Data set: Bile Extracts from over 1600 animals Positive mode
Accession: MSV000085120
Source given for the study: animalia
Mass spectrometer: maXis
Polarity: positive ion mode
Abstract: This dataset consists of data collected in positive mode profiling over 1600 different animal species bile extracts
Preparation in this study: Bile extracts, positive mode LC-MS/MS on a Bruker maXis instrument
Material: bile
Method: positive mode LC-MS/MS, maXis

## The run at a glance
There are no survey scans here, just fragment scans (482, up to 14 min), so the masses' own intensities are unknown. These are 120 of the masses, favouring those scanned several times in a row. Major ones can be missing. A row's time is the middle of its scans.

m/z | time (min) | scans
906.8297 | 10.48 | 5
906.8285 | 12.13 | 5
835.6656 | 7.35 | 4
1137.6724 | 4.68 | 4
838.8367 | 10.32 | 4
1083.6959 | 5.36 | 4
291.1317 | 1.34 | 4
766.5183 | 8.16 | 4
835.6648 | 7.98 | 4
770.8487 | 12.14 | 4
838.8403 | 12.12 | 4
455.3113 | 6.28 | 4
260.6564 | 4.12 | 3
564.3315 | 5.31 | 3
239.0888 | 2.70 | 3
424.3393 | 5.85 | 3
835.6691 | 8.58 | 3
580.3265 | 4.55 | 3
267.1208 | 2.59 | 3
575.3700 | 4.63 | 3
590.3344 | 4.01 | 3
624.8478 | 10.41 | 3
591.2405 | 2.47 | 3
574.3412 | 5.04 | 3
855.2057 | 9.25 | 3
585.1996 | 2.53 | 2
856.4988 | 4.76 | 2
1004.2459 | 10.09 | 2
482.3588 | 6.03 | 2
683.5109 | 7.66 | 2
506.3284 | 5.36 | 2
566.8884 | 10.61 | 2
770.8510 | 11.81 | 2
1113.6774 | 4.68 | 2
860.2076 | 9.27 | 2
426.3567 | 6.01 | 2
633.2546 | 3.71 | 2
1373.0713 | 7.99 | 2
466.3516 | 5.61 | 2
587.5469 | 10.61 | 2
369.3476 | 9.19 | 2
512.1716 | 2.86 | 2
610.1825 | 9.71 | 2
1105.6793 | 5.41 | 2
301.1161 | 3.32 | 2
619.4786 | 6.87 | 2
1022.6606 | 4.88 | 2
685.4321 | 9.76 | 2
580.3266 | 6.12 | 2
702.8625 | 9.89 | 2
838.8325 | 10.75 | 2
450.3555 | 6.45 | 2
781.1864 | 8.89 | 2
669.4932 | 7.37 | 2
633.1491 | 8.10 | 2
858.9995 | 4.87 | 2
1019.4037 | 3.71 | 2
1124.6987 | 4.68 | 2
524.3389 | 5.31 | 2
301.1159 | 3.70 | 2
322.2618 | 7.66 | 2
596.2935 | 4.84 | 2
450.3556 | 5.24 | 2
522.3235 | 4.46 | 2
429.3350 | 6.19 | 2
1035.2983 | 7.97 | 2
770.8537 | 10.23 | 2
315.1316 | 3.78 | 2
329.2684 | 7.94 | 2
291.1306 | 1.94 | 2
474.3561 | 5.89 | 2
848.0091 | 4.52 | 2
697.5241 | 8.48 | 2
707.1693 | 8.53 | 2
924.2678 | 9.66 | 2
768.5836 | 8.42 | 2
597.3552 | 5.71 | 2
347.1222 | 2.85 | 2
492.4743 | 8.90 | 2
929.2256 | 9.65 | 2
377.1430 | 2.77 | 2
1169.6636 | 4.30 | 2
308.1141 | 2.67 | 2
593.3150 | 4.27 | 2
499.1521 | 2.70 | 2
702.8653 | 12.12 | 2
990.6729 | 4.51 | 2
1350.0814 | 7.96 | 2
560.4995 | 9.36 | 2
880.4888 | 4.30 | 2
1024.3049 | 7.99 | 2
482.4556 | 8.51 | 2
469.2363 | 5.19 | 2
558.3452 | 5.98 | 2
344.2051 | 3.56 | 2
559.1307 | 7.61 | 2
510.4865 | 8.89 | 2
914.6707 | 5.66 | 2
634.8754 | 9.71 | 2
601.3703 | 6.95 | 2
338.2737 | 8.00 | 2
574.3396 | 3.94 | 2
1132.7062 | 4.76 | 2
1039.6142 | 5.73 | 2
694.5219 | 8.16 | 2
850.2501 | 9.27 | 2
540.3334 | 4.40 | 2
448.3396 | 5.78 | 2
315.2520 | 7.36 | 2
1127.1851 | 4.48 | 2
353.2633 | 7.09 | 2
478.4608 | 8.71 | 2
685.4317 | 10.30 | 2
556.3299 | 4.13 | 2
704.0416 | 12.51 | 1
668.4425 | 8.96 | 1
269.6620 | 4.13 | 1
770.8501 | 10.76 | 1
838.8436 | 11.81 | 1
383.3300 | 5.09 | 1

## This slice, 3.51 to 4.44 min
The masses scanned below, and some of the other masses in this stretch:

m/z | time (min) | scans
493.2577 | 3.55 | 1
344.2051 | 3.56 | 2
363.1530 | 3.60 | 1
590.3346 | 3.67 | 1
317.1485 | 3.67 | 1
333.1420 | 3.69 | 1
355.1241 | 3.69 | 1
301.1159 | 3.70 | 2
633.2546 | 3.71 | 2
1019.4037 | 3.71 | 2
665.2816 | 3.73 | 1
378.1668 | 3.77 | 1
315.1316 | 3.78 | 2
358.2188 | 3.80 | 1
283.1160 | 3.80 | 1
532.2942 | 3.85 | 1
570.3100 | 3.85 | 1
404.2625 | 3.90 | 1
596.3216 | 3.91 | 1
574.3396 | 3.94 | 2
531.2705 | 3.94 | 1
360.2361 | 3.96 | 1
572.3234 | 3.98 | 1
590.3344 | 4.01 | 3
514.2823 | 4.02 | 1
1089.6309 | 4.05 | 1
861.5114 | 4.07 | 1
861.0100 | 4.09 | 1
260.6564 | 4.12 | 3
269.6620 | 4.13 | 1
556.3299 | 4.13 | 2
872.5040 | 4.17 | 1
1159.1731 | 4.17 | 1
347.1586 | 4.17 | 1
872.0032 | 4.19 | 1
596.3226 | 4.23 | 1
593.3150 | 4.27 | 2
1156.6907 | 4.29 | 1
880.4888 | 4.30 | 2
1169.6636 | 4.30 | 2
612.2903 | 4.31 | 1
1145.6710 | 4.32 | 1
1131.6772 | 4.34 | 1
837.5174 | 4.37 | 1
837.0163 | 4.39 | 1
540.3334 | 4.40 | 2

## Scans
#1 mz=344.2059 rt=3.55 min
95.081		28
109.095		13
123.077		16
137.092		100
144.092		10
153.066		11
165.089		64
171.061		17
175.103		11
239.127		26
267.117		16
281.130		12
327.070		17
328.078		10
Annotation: Unknown.

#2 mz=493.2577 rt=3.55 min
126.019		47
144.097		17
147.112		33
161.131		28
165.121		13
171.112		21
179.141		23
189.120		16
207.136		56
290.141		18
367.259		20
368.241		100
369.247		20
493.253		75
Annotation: Fragments with one fitting formula: 126.019 C5H4NO3+.

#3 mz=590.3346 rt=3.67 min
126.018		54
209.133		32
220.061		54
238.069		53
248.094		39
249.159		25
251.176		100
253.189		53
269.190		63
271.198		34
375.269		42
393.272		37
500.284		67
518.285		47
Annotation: Ion formula probably C29H52NO9S+. Estimated probability 0.56.
Peaks: 126.018 C5H4NO3+; 209.133 C16H17+; 220.061 C11H10NO4+; 248.094 C10H18NO4S+

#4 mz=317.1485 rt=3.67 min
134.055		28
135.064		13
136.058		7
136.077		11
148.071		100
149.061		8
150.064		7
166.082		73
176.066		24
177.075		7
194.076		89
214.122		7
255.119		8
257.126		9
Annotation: Likely formula C17H20N2O4 ([M+H]+, ion C17H21N2O4+). Some main peaks are unassigned, so the spectrum may be mixed.

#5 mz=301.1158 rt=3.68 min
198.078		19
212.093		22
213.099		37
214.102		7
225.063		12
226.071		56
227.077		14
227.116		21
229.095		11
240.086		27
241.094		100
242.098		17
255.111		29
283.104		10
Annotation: Likely formula C16H16N2O4 ([M+H]+, ion C16H17N2O4+). Some main peaks are unassigned, so the spectrum may be mixed.

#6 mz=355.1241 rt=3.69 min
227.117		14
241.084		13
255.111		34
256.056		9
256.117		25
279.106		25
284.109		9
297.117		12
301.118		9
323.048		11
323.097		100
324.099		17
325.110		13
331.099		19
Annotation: Likely formula C17H20N2O5 ([M+Na]+, ion C17H20N2NaO5+). Another ion of the same compound would help confirm this. Estimated probability 0.74.
Peaks: 256.056 C12H11NNaO4+ (C5H9NO lost); 256.117 C12H18NO5+ (C5H2NNa lost); 323.097 C16H16N2NaO4+ (CH4O lost)

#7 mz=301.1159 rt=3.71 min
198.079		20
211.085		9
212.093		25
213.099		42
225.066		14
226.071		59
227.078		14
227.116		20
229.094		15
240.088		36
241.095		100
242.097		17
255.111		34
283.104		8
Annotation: Likely formula C16H16N2O4 ([M+H]+, ion C16H17N2O4+). Estimated probability 0.77.
Peaks: 211.085 C13H11N2O+ (C3H6O3 lost); 212.093 C10H14NO4+ (C6H3N lost); 225.066 C13H9N2O2+ (C3H8O2 lost); 241.095 C14H13N2O2+ (C2H4O2 lost); 255.111 C15H15N2O2+ (CH2O2 lost)

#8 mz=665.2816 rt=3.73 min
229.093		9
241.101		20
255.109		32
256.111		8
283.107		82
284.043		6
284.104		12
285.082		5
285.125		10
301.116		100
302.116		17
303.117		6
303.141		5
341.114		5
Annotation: Composition C34H41N4O10+; not identified further. Estimated probability 0.91.
Peaks: 283.107 C16H15N2O3+

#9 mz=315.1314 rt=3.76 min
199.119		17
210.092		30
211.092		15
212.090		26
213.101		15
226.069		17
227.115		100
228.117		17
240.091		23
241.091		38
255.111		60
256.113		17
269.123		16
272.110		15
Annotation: Likely formula C17H18N2O4 ([M+H]+, ion C17H19N2O4+).

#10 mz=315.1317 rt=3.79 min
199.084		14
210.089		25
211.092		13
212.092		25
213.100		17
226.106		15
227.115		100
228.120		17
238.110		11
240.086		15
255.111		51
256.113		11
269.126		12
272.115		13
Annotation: Likely formula C17H18N2O4 ([M+H]+, ion C17H19N2O4+). Estimated probability 0.91.
Peaks: 199.084 C12H11N2O+ (C5H8O3 lost); 210.089 C14H12NO+ (C3H7NO3 lost); 212.092 C10H14NO4+ (C7H5N lost); 213.100 C13H13N2O+ (C4H6O3 lost); 226.106 C11H16NO4+ (C6H3N lost); 255.111 C15H15N2O2+ (C2H4O2 lost); 269.126 C16H17N2O2+ (CH2O2 lost)

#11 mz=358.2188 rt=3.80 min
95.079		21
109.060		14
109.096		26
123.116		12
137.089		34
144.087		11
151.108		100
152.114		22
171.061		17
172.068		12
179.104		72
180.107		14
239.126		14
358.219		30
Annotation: Ion formula probably C18H32NO6+. This spectrum alone may not be enough to confirm it. Some main peaks are unassigned, so the spectrum may be mixed.

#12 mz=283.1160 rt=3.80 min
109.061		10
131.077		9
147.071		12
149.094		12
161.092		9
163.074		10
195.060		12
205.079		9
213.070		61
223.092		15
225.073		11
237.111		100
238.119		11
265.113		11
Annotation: Ion formula probably C14H19O6+. Estimated probability 0.59.
Peaks: 163.074 C10H11O2+ (C4H8O4 lost); 225.073 C11H13O5+ (C3H6O lost); 237.111 C13H17O4+ (CH2O2 lost)
Possible structures for C14H18O6 [M+H]+ (probability): 5-oxo-5-(3,4,5-trimethoxyphenyl)pentanoic acid, COc1cc(C(=O)CCCC(=O)O)cc(OC)c1OC, p=0.10; not listed, p=0.90

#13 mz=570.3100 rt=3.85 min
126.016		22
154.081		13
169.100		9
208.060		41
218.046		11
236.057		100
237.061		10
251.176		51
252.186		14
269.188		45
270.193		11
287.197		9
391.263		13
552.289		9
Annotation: Ion formula probably C29H48NO8S+. This scan alone may not settle the call. Estimated probability 0.78.
Peaks: 169.100 C13H13+; 208.060 C10H10NO4+; 218.046 C11H8NO4+; 269.188 C19H25O+

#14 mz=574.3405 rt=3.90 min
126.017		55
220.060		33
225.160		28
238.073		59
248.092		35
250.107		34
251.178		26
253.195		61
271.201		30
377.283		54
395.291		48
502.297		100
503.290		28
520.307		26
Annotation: Likely CC(CCC(O)C(C)C(=O)NCCS(=O)(=O)O)C1CCC2C3C(O)CC4CC(O)CCC4(C)C3CC(O)C12C or a close isomer (C29H51NO8S, [M+H]+). Estimated probability 0.85. Class: Steroids and steroid derivatives.
Peaks: 220.060 C11H10NO4+; 238.073 C8H16NO5S+; 248.092 C13H14NO4+; 250.107 C13H16NO4+; 251.178 C19H23+; 253.195 C19H25+; 395.291 C27H39O2+; 502.297 C29H44NO4S+; 520.307 C29H46NO5S+ (3 H2O lost)

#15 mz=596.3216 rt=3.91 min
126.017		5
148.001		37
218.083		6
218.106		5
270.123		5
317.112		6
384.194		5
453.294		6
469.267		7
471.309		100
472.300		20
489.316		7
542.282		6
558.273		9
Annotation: Comes out with scan 14, and together they fit one molecule, C29H51NO8S, as [M+H]+ there and [M+Na]+ here. So this ion is probably C29H51NNaO8S+.
Peaks: 148.001 C5H3NNaO3+; 472.300 C26H43NNaO5+ (C3H8O3S lost)

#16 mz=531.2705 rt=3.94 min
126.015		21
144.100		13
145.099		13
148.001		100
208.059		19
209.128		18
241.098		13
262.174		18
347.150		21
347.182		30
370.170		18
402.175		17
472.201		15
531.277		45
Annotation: Losses from the precursor: C3H9N to 472.201.

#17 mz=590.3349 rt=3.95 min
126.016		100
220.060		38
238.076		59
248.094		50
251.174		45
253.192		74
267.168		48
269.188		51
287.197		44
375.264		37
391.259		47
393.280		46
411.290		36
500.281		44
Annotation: Likely formula C29H51NO9S ([M+H]+, ion C29H52NO9S+). Estimated probability 0.92. Class: Steroids and steroid derivatives. This scan alone may not settle the call.
Peaks: 220.060 C11H10NO4+; 238.076 C8H16NO5S+; 248.094 C10H18NO4S+; 269.188 C19H25O+; 375.264 C27H35O+; 391.259 C27H35O2+

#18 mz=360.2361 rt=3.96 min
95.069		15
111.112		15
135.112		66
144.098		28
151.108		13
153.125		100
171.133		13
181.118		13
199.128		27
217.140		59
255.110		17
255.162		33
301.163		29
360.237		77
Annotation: Losses from the precursor: C3H9N to 301.163.

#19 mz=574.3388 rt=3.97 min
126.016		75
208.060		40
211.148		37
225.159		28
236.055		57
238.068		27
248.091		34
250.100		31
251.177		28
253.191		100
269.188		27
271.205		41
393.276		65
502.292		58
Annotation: Likely formula C29H51NO8S ([M+H]+, ion C29H52NO8S+). Estimated probability 0.90. Class: Steroids and steroid derivatives. This scan alone may not settle the call.
Peaks: 208.060 C10H10NO4+; 211.148 C16H19+; 236.055 C11H10NO5+; 248.091 C13H14NO4+; 251.177 C19H23+; 269.188 C19H25O+; 271.205 C19H27O+; 393.276 C27H37O2+

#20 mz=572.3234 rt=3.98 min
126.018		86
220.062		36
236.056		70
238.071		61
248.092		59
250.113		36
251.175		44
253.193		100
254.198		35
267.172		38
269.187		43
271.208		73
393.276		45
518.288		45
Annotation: Ion formula probably C29H50NO8S+. Estimated probability 0.81. Class: Steroids and steroid derivatives.
Peaks: 126.018 C5H4NO3+; 220.062 C8H14NO4S+; 236.056 C11H10NO5+; 238.071 C11H12NO5+; 248.092 C13H14NO4+; 253.193 C19H25+; 267.172 C19H23O+; 269.187 C19H25O+; 271.208 C16H31OS+; 393.276 C27H37O2+

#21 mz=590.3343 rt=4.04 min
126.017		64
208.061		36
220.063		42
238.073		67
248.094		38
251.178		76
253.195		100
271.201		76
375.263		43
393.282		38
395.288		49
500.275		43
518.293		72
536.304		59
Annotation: Likely formula C29H51NO9S ([M+H]+, ion C29H52NO9S+). Estimated probability 0.88. Class: Steroids and steroid derivatives.
Peaks: 208.061 C10H10NO4+; 220.063 C8H14NO4S+; 238.073 C8H16NO5S+; 251.178 C19H23+; 253.195 C19H25+; 518.293 C29H44NO5S+; 536.304 C29H46NO6S+ (3 H2O lost)

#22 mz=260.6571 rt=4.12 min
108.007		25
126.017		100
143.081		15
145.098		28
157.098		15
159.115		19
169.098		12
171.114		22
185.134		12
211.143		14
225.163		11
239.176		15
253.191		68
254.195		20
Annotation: Not annotated.

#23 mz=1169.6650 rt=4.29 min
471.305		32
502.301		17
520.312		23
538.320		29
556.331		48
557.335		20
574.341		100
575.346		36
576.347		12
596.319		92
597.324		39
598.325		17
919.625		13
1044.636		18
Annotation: Ion formula probably C58H102N2NaO16S2+. Another ion of the same compound would help confirm this. Some main peaks are unassigned, so the spectrum may be mixed.

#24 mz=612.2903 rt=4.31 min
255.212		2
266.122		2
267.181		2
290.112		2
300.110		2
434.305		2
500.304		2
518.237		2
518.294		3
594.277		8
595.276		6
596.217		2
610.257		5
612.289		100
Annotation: Ion formula probably C29H51KNO8S+. Another ion of the same compound would help confirm this. Estimated probability 0.54.
Peaks: 267.181 C12H27O6+; 300.110 C10H22NO7S+; 500.304 C26H46NO6S+ (C3H5KO2 lost); 518.237 C26H41KNO5S+; 612.289 C29H51KNO8S+ precursor

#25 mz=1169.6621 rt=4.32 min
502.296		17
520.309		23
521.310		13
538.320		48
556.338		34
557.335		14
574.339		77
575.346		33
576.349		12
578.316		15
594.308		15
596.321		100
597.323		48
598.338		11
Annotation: Ion formula probably C58H102N2NaO16S2+. Another ion of the same compound would help confirm this. Some main peaks are unassigned, so the spectrum may be mixed.

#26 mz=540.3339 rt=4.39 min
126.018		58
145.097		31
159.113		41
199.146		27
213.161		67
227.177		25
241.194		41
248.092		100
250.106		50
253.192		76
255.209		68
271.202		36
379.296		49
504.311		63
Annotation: Ion formula probably C29H50NO6S+. Estimated probability 0.63.
Peaks: 126.018 C5H4NO3+; 199.146 C15H19+; 213.161 C16H21+; 227.177 C17H23+; 241.194 C18H25+; 250.106 C13H16NO4+; 255.209 C19H27+; 379.296 C27H39O+; 504.311 C29H46NO4S+ (2 H2O lost)

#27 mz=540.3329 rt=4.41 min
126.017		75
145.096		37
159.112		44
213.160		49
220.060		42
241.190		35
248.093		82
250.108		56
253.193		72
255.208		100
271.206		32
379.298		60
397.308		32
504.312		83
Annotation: Ion formula probably C29H50NO6S+. Estimated probability 0.63.
Peaks: 126.017 C5H4NO3+; 220.060 C11H10NO4+; 253.193 C19H25+; 271.206 C19H27O+; 379.298 C27H39O+; 397.308 C27H41O2+; 504.312 C29H46NO4S+ (2 H2O lost)

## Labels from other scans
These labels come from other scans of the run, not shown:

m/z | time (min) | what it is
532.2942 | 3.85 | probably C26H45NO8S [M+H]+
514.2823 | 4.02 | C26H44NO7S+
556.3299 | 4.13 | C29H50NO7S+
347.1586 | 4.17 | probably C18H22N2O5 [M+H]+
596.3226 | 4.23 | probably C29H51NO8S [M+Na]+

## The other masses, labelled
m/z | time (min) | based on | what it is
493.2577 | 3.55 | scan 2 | not assigned
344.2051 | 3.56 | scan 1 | not assigned
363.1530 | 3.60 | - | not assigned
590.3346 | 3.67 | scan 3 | tentatively C29H52NO9S+
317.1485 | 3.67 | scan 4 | probably C17H20N2O4 [M+H]+ (the spectrum may be mixed)
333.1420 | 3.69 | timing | probably [M+H]+ of the molecule that gives 355.1241 (C17H20N2O5)
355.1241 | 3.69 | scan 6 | probably C17H20N2O5 [M+Na]+
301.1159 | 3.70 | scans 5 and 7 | probably C16H16N2O4 [M+H]+ (the spectrum may be mixed)
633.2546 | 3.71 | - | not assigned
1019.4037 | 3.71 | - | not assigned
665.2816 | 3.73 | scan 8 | C34H41N4O10+
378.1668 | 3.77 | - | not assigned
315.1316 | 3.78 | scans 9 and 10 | probably C17H18N2O4 [M+H]+
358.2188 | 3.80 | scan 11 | tentatively C18H32NO6+ (the spectrum may be mixed)
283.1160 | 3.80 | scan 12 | tentatively C14H19O6+
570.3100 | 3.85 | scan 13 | tentatively C29H48NO8S+
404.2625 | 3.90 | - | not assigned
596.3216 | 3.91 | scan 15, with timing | probably [M+Na]+ of the molecule that gives 574.3396 (C29H51NO8S)
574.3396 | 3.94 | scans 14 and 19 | likely CC(CCC(O)C(C)C(=O)NCCS(=O)(=O)O)C1CCC2C3C(O)CC4CC(O)CCC4(C)C3CC(O)C12C or an isomer, C29H51NO8S [M+H]+
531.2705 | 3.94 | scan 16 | not assigned
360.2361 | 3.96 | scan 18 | not assigned
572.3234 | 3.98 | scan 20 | tentatively C29H50NO8S+
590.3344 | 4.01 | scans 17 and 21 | probably C29H51NO9S [M+H]+
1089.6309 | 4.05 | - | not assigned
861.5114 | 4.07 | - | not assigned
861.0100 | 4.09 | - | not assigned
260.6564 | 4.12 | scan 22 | not assigned
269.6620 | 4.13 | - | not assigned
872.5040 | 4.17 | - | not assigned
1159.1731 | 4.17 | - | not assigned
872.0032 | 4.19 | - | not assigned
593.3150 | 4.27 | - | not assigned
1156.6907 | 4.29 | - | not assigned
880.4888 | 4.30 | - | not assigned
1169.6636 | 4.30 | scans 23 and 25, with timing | probably [2M+Na]+ of the molecule that gives 596.3226 (C29H51NO8S)
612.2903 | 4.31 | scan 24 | tentatively C29H51KNO8S+
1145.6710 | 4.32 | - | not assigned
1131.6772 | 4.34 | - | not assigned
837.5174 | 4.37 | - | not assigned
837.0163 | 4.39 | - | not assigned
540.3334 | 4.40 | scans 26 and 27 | tentatively C29H50NO6S+

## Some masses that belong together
- At 3.69 min, 2 masses probably come from one molecule, C17H20N2O5: 355.1241 [M+Na]+ and 333.1420 [M+H]+.
- At 3.94 min, 2 masses probably come from one molecule, likely CC(CCC(O)C(C)C(=O)NCCS(=O)(=O)O)C1CCC2C3C(O)CC4CC(O)CCC4(C)C3CC(O)C12C or an isomer (C29H51NO8S): 574.3396 [M+H]+ and 596.3216 [M+Na]+.
- At 4.23 min, 2 masses probably come from one molecule, C29H51NO8S: 596.3226 [M+Na]+ and 1169.6636 [2M+Na]+.